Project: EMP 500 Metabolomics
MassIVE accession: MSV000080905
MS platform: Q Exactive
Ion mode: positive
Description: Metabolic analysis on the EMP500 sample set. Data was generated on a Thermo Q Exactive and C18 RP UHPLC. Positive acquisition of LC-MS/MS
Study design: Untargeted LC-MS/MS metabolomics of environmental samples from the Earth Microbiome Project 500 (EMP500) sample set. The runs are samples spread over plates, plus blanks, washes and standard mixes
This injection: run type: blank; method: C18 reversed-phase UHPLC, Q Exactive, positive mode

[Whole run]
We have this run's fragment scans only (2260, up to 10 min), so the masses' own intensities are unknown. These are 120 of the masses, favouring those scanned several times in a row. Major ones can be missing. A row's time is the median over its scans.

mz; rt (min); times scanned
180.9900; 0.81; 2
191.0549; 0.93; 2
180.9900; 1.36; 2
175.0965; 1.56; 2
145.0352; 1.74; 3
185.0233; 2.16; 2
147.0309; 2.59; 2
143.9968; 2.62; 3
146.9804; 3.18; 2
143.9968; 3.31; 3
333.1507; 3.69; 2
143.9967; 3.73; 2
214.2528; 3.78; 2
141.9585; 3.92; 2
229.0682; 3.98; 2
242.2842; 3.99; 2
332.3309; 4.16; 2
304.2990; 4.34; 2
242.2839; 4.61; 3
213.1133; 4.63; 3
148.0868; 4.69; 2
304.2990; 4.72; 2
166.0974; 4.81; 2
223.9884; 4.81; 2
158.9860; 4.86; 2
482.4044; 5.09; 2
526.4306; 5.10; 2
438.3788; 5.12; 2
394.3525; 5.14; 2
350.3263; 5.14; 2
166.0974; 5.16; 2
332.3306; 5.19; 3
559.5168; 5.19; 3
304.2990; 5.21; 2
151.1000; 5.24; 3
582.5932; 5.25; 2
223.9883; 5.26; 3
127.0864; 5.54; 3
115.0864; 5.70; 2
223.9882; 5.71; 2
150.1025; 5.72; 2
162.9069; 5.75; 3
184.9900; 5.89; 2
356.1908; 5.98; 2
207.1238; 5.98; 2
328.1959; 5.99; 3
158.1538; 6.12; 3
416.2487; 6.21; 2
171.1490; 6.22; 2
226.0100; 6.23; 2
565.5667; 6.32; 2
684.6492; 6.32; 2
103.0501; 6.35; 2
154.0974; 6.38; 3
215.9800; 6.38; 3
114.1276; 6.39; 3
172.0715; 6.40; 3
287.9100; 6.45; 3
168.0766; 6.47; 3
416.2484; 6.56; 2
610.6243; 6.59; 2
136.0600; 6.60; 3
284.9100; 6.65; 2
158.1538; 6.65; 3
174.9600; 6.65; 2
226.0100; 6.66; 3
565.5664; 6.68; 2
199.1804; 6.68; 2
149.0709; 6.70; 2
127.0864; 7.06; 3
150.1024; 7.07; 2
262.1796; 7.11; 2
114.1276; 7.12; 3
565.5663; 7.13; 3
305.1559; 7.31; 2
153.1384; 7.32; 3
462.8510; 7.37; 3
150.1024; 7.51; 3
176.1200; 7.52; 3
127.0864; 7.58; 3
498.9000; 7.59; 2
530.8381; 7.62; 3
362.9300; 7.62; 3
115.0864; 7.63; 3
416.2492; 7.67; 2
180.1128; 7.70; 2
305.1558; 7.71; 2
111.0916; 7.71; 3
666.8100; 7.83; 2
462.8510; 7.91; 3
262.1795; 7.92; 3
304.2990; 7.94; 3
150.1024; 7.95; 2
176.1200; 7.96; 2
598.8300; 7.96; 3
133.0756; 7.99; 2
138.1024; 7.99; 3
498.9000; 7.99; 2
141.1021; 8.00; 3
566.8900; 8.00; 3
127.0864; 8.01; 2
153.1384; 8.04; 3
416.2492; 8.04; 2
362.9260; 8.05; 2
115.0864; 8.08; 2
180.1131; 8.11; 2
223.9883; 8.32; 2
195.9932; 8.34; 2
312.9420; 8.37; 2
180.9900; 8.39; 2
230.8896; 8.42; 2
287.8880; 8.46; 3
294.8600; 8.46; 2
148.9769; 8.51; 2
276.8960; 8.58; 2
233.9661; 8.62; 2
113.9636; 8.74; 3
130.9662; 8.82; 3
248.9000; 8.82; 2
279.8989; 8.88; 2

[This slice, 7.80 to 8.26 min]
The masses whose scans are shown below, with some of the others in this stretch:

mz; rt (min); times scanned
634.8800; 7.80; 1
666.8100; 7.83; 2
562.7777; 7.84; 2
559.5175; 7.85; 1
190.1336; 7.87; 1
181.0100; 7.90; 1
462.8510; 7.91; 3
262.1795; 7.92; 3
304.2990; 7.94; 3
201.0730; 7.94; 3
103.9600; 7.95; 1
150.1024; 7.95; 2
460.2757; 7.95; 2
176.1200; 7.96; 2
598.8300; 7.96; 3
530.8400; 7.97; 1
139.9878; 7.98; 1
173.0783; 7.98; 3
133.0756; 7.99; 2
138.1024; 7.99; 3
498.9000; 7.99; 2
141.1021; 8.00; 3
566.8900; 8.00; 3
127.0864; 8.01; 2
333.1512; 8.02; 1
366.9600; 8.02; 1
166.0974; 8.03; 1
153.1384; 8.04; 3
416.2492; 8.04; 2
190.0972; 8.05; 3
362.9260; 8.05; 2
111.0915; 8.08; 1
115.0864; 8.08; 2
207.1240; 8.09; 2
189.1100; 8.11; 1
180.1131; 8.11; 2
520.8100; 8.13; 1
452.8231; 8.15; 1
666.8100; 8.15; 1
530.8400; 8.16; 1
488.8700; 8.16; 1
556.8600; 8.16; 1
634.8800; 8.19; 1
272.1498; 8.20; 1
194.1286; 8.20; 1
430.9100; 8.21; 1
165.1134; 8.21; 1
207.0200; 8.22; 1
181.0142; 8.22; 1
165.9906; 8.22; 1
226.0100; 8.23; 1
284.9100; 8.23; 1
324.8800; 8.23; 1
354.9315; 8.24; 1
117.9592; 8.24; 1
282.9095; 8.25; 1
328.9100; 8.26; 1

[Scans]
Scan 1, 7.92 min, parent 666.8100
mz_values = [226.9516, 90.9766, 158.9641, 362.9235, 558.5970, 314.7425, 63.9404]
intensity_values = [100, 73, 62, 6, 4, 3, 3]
Likely inorganic or metal-containing ion.

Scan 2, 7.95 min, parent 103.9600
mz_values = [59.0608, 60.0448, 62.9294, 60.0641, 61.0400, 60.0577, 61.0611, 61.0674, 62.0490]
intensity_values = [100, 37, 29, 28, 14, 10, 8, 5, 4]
Formula: undetermined. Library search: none.

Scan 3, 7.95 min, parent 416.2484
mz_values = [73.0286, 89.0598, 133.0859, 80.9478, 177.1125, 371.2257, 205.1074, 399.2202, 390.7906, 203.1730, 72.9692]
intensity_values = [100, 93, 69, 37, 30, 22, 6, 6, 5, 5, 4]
Likely formula C17H34O10 ([M+NH4]+, ion C17H38NO10+). Class: Carboxylic acids and derivatives.
Assigned peaks: m/z 73.0286 C3H5O2+; m/z 89.0598 C4H9O2+; m/z 177.1125 C8H17O4+; m/z 205.1074 C9H17O5+
Chance of each structure for C17H34O10 [M+NH4]+: O=COCCOCCOCCOCCOCCOCCOCCOCCO (in silico), p=0.21; other, p=0.79

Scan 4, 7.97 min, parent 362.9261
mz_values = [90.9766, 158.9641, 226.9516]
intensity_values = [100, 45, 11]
Likely salt cluster ion.

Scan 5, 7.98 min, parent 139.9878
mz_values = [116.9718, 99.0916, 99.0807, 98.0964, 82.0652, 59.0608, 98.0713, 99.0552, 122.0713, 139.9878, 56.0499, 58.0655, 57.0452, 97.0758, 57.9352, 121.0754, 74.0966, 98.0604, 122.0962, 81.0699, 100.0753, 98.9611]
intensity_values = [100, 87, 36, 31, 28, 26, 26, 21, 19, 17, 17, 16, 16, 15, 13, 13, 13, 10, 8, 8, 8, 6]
Formula: undetermined. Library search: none.

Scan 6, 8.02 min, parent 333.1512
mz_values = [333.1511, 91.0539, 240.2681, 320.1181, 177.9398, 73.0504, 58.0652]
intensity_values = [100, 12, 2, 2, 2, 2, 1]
[M+Na]+ of C13H26O8, probably O=COCCOCCOCCOCCOCCOCCO. Class: Carboxylic acids and derivatives. Another ion of the same compound would help confirm this.
Assigned peaks: m/z 91.0539 C7H7+; m/z 333.1511 C13H26NaO8+ precursor

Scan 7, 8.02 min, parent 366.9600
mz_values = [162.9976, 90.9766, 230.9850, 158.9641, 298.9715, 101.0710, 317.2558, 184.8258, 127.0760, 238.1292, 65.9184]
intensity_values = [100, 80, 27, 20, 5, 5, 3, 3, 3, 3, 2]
Likely inorganic or metal-containing ion.

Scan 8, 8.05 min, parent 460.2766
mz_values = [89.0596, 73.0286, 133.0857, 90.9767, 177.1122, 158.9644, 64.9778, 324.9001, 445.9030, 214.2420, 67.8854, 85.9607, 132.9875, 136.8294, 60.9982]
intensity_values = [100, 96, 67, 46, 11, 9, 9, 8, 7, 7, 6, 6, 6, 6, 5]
Low-mass fragments fit 89.0596 C4H9O2+, 73.0286 C3H5O2+. Commonly read as 89.0596 (polyethylene glycol unit), though other structures fit. Formula: undetermined. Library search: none.

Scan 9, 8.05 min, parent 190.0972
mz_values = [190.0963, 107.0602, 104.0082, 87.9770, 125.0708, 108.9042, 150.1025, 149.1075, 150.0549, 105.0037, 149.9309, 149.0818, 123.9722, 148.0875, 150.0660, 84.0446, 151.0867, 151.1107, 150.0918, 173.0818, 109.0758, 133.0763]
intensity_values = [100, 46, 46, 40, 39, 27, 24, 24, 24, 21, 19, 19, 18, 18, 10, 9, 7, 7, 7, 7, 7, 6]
Best ion formula, uncertain: C10H12N3O+.

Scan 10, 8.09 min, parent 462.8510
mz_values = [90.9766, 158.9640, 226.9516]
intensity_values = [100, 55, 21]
Probably not a sample metabolite as such: salt cluster ion, C4H8O10Cl2Na6K+.

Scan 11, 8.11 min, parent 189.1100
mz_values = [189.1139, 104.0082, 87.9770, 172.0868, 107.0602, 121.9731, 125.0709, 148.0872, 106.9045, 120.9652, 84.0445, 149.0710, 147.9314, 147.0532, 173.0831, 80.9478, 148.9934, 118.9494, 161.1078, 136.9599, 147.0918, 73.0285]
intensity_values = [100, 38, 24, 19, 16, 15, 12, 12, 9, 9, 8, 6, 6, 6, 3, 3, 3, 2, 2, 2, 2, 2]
Low-mass fragments fit 107.0602 C6H7N2+. Formula: undetermined. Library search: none.

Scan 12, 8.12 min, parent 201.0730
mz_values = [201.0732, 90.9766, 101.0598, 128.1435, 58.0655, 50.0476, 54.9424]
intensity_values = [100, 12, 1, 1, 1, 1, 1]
Low-mass fragments fit 101.0598 C5H9O2+. Formula: undetermined. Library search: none.

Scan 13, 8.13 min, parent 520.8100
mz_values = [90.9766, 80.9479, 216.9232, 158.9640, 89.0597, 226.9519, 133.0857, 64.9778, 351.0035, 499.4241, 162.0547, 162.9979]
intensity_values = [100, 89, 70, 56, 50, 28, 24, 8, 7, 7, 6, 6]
Likely inorganic or metal-containing ion.

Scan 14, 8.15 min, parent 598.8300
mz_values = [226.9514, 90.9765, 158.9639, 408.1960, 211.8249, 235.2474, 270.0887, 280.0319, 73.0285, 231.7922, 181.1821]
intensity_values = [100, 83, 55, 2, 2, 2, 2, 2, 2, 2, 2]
Likely inorganic or metal-containing ion.

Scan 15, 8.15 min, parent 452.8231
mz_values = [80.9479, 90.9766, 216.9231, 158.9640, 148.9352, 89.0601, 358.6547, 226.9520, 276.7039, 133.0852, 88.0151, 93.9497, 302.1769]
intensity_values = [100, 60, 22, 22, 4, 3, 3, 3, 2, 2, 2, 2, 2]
Likely inorganic or metal-containing ion.

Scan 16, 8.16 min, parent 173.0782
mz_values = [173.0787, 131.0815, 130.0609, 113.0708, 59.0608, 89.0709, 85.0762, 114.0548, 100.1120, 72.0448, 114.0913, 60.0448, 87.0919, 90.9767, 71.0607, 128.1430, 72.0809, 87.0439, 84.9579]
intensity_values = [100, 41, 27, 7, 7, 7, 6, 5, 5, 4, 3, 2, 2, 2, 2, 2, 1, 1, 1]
Low-mass fragments fit 131.0815 C5H11N2O2+, 114.0548 C5H8NO2+, 113.0708 C5H9N2O+. Formula: undetermined. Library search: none.

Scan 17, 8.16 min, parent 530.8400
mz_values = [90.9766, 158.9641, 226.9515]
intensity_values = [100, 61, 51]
Probably not a sample metabolite as such: salt cluster ion, C5H9O12Cl2Na7K+.

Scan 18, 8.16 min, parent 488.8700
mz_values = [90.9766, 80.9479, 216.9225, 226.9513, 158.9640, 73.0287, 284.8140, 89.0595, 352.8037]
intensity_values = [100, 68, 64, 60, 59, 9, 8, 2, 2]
Likely inorganic or metal-containing ion.

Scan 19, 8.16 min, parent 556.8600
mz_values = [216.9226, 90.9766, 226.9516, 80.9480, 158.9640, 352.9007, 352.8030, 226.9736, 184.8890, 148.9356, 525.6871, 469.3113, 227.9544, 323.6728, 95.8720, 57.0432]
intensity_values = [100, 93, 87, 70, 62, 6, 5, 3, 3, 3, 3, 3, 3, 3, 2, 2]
Likely inorganic or metal-containing ion.

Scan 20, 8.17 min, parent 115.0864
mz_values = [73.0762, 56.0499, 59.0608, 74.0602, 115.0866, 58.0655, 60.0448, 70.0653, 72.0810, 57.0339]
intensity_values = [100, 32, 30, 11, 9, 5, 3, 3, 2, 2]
Likely formula C5H10N2O ([M+H]+, ion C5H11N2O+).
Assigned peaks: m/z 56.0499 C3H6N+ (loss of C2H5NO); m/z 58.0655 C3H8N+ (loss of C2H3NO); m/z 59.0608 C2H7N2+ (loss of C3H4O); m/z 73.0762 C3H9N2+ (loss of C2H2O); m/z 74.0602 C3H8NO+ (loss of C2H3N); m/z 115.0866 C5H11N2O+ precursor
Chance of each structure for C5H10N2O [M+H]+: N-(1-aminopropylidene)acetamide, CCC(N)=NC(C)=O, p=0.10; N-ethanimidoyl-N-methylacetamide, CC(=N)N(C)C(C)=O, p=0.05; other, p=0.85

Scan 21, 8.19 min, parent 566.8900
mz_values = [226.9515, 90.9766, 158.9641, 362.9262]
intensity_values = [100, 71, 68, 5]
Likely salt cluster ion.

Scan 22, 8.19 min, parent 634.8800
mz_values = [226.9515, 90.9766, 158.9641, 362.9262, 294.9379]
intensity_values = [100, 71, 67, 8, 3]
Likely salt cluster ion.

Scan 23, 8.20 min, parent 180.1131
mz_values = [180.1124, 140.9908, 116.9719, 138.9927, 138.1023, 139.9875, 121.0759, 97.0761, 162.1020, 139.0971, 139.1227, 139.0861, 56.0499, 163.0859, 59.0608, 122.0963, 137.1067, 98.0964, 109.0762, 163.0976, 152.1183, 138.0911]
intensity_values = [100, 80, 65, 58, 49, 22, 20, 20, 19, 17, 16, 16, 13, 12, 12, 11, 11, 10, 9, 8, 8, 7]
Likely formula C9H13N3O ([M+H]+, ion C9H14N3O+).

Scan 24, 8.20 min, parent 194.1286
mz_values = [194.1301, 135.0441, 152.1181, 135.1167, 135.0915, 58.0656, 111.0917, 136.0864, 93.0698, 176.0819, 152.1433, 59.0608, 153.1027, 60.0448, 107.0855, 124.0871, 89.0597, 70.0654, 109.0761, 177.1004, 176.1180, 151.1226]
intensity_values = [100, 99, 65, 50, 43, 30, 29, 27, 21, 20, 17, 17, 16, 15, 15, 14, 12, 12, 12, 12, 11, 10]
Likely formula C10H15N3O ([M+H]+, ion C10H16N3O+).
Assigned peaks: m/z 58.0656 C3H8N+; m/z 59.0608 C2H7N2+; m/z 60.0448 C2H6NO+; m/z 70.0654 C4H8N+; m/z 93.0698 C7H9+; m/z 107.0855 C8H11+ (loss of C2H5N3O); m/z 109.0761 C6H9N2+ (loss of C4H7NO); m/z 111.0917 C6H11N2+ (loss of C4H5NO); m/z 124.0871 C6H10N3+ (loss of C4H6O); m/z 135.0915 C8H11N2+ (loss of C2H5NO); m/z 136.0864 C7H10N3+ (loss of C3H6O); m/z 151.1226 C9H15N2+ (loss of HNCO); m/z 152.1181 C8H14N3+ (loss of C2H2O); m/z 153.1027 C8H13N2O+ (loss of C2H3N); m/z 176.1180 C10H14N3+ (loss of H2O); m/z 194.1301 C10H16N3O+ precursor

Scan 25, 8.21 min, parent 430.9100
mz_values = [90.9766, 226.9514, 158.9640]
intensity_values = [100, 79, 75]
Likely salt cluster ion.

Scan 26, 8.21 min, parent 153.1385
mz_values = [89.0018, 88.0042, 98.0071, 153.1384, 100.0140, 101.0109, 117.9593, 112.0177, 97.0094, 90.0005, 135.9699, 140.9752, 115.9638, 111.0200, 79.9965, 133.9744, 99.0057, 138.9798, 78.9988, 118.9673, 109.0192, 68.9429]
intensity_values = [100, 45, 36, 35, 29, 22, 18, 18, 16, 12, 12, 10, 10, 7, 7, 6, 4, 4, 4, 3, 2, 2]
Best ion formula, uncertain: C9H17N2+. This scan alone may not settle the call. Some main peaks are unassigned, so the spectrum may be mixed.

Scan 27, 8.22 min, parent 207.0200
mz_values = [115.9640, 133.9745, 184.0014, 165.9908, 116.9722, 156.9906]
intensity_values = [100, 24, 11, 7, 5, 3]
Likely inorganic or metal-containing ion. This scan alone may not settle the call.

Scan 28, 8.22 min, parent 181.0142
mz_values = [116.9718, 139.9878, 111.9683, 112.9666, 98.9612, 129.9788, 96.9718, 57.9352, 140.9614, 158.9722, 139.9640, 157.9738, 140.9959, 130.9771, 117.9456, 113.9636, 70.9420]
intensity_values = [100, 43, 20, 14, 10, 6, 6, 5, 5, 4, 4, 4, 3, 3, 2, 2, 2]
Likely inorganic or metal-containing ion.

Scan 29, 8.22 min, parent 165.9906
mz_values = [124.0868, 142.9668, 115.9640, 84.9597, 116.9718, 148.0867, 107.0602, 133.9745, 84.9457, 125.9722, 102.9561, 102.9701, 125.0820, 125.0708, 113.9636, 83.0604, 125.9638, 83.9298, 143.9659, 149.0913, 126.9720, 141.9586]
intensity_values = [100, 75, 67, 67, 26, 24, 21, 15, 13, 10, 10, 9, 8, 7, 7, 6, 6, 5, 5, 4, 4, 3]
Likely inorganic or metal-containing ion. This scan alone may not settle the call.

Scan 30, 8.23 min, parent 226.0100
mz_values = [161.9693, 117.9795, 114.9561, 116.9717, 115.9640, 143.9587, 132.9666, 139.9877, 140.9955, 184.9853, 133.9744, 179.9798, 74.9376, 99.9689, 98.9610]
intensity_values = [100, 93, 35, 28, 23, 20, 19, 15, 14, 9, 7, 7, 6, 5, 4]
Likely inorganic or metal-containing ion.

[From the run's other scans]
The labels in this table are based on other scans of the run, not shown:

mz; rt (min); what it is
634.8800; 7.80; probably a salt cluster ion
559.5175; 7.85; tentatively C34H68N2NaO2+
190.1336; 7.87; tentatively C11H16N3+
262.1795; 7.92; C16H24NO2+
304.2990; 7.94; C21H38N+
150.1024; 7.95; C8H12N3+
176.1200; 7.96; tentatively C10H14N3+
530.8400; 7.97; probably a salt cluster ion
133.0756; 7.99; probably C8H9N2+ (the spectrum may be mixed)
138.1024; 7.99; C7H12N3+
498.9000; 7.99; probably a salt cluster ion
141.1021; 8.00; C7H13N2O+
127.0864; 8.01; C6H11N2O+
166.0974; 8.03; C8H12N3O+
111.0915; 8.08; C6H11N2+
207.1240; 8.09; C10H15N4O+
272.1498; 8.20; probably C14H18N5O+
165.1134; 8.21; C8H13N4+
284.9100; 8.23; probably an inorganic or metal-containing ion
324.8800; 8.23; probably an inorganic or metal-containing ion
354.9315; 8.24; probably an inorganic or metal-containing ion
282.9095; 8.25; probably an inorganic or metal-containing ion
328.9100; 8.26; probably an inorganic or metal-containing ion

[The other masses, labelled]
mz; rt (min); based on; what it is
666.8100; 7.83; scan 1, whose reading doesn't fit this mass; unlabelled
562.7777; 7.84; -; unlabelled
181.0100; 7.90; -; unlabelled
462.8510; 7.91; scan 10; probably a salt cluster ion
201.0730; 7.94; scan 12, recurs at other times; unlabelled (perhaps background, or a peak's tail)
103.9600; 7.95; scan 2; unlabelled
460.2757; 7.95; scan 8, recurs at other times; unlabelled (perhaps background, or a peak's tail)
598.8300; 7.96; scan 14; probably an inorganic or metal-containing ion
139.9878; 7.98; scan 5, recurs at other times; unlabelled (perhaps background, or a peak's tail)
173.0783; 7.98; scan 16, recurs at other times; unlabelled (perhaps background, or a peak's tail)
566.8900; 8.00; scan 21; probably a salt cluster ion
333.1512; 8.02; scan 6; likely O=COCCOCCOCCOCCOCCOCCO, C13H26O8 [M+Na]+, usually a lab contaminant
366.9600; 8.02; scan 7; probably an inorganic or metal-containing ion
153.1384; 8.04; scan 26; tentatively C9H17N2+ (the spectrum may be mixed)
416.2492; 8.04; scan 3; probably C17H34O10 [M+NH4]+
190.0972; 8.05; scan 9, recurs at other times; tentatively C10H12N3O+ (perhaps background, or a peak's tail)
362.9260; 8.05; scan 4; probably a salt cluster ion
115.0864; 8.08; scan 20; probably C5H10N2O [M+H]+
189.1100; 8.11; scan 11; unlabelled
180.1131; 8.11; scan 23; probably C9H13N3O [M+H]+
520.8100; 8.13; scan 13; probably an inorganic or metal-containing ion
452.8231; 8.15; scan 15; probably an inorganic or metal-containing ion
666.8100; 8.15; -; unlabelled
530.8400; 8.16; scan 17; probably a salt cluster ion
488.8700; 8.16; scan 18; probably an inorganic or metal-containing ion
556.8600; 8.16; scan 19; probably an inorganic or metal-containing ion
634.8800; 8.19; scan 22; probably a salt cluster ion
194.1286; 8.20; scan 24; probably C10H15N3O [M+H]+
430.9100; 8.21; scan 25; probably a salt cluster ion
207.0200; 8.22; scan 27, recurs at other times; probably an inorganic or metal-containing ion (perhaps background, or a peak's tail)
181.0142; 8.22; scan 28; probably an inorganic or metal-containing ion
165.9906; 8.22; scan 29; probably an inorganic or metal-containing ion
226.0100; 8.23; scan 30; probably an inorganic or metal-containing ion
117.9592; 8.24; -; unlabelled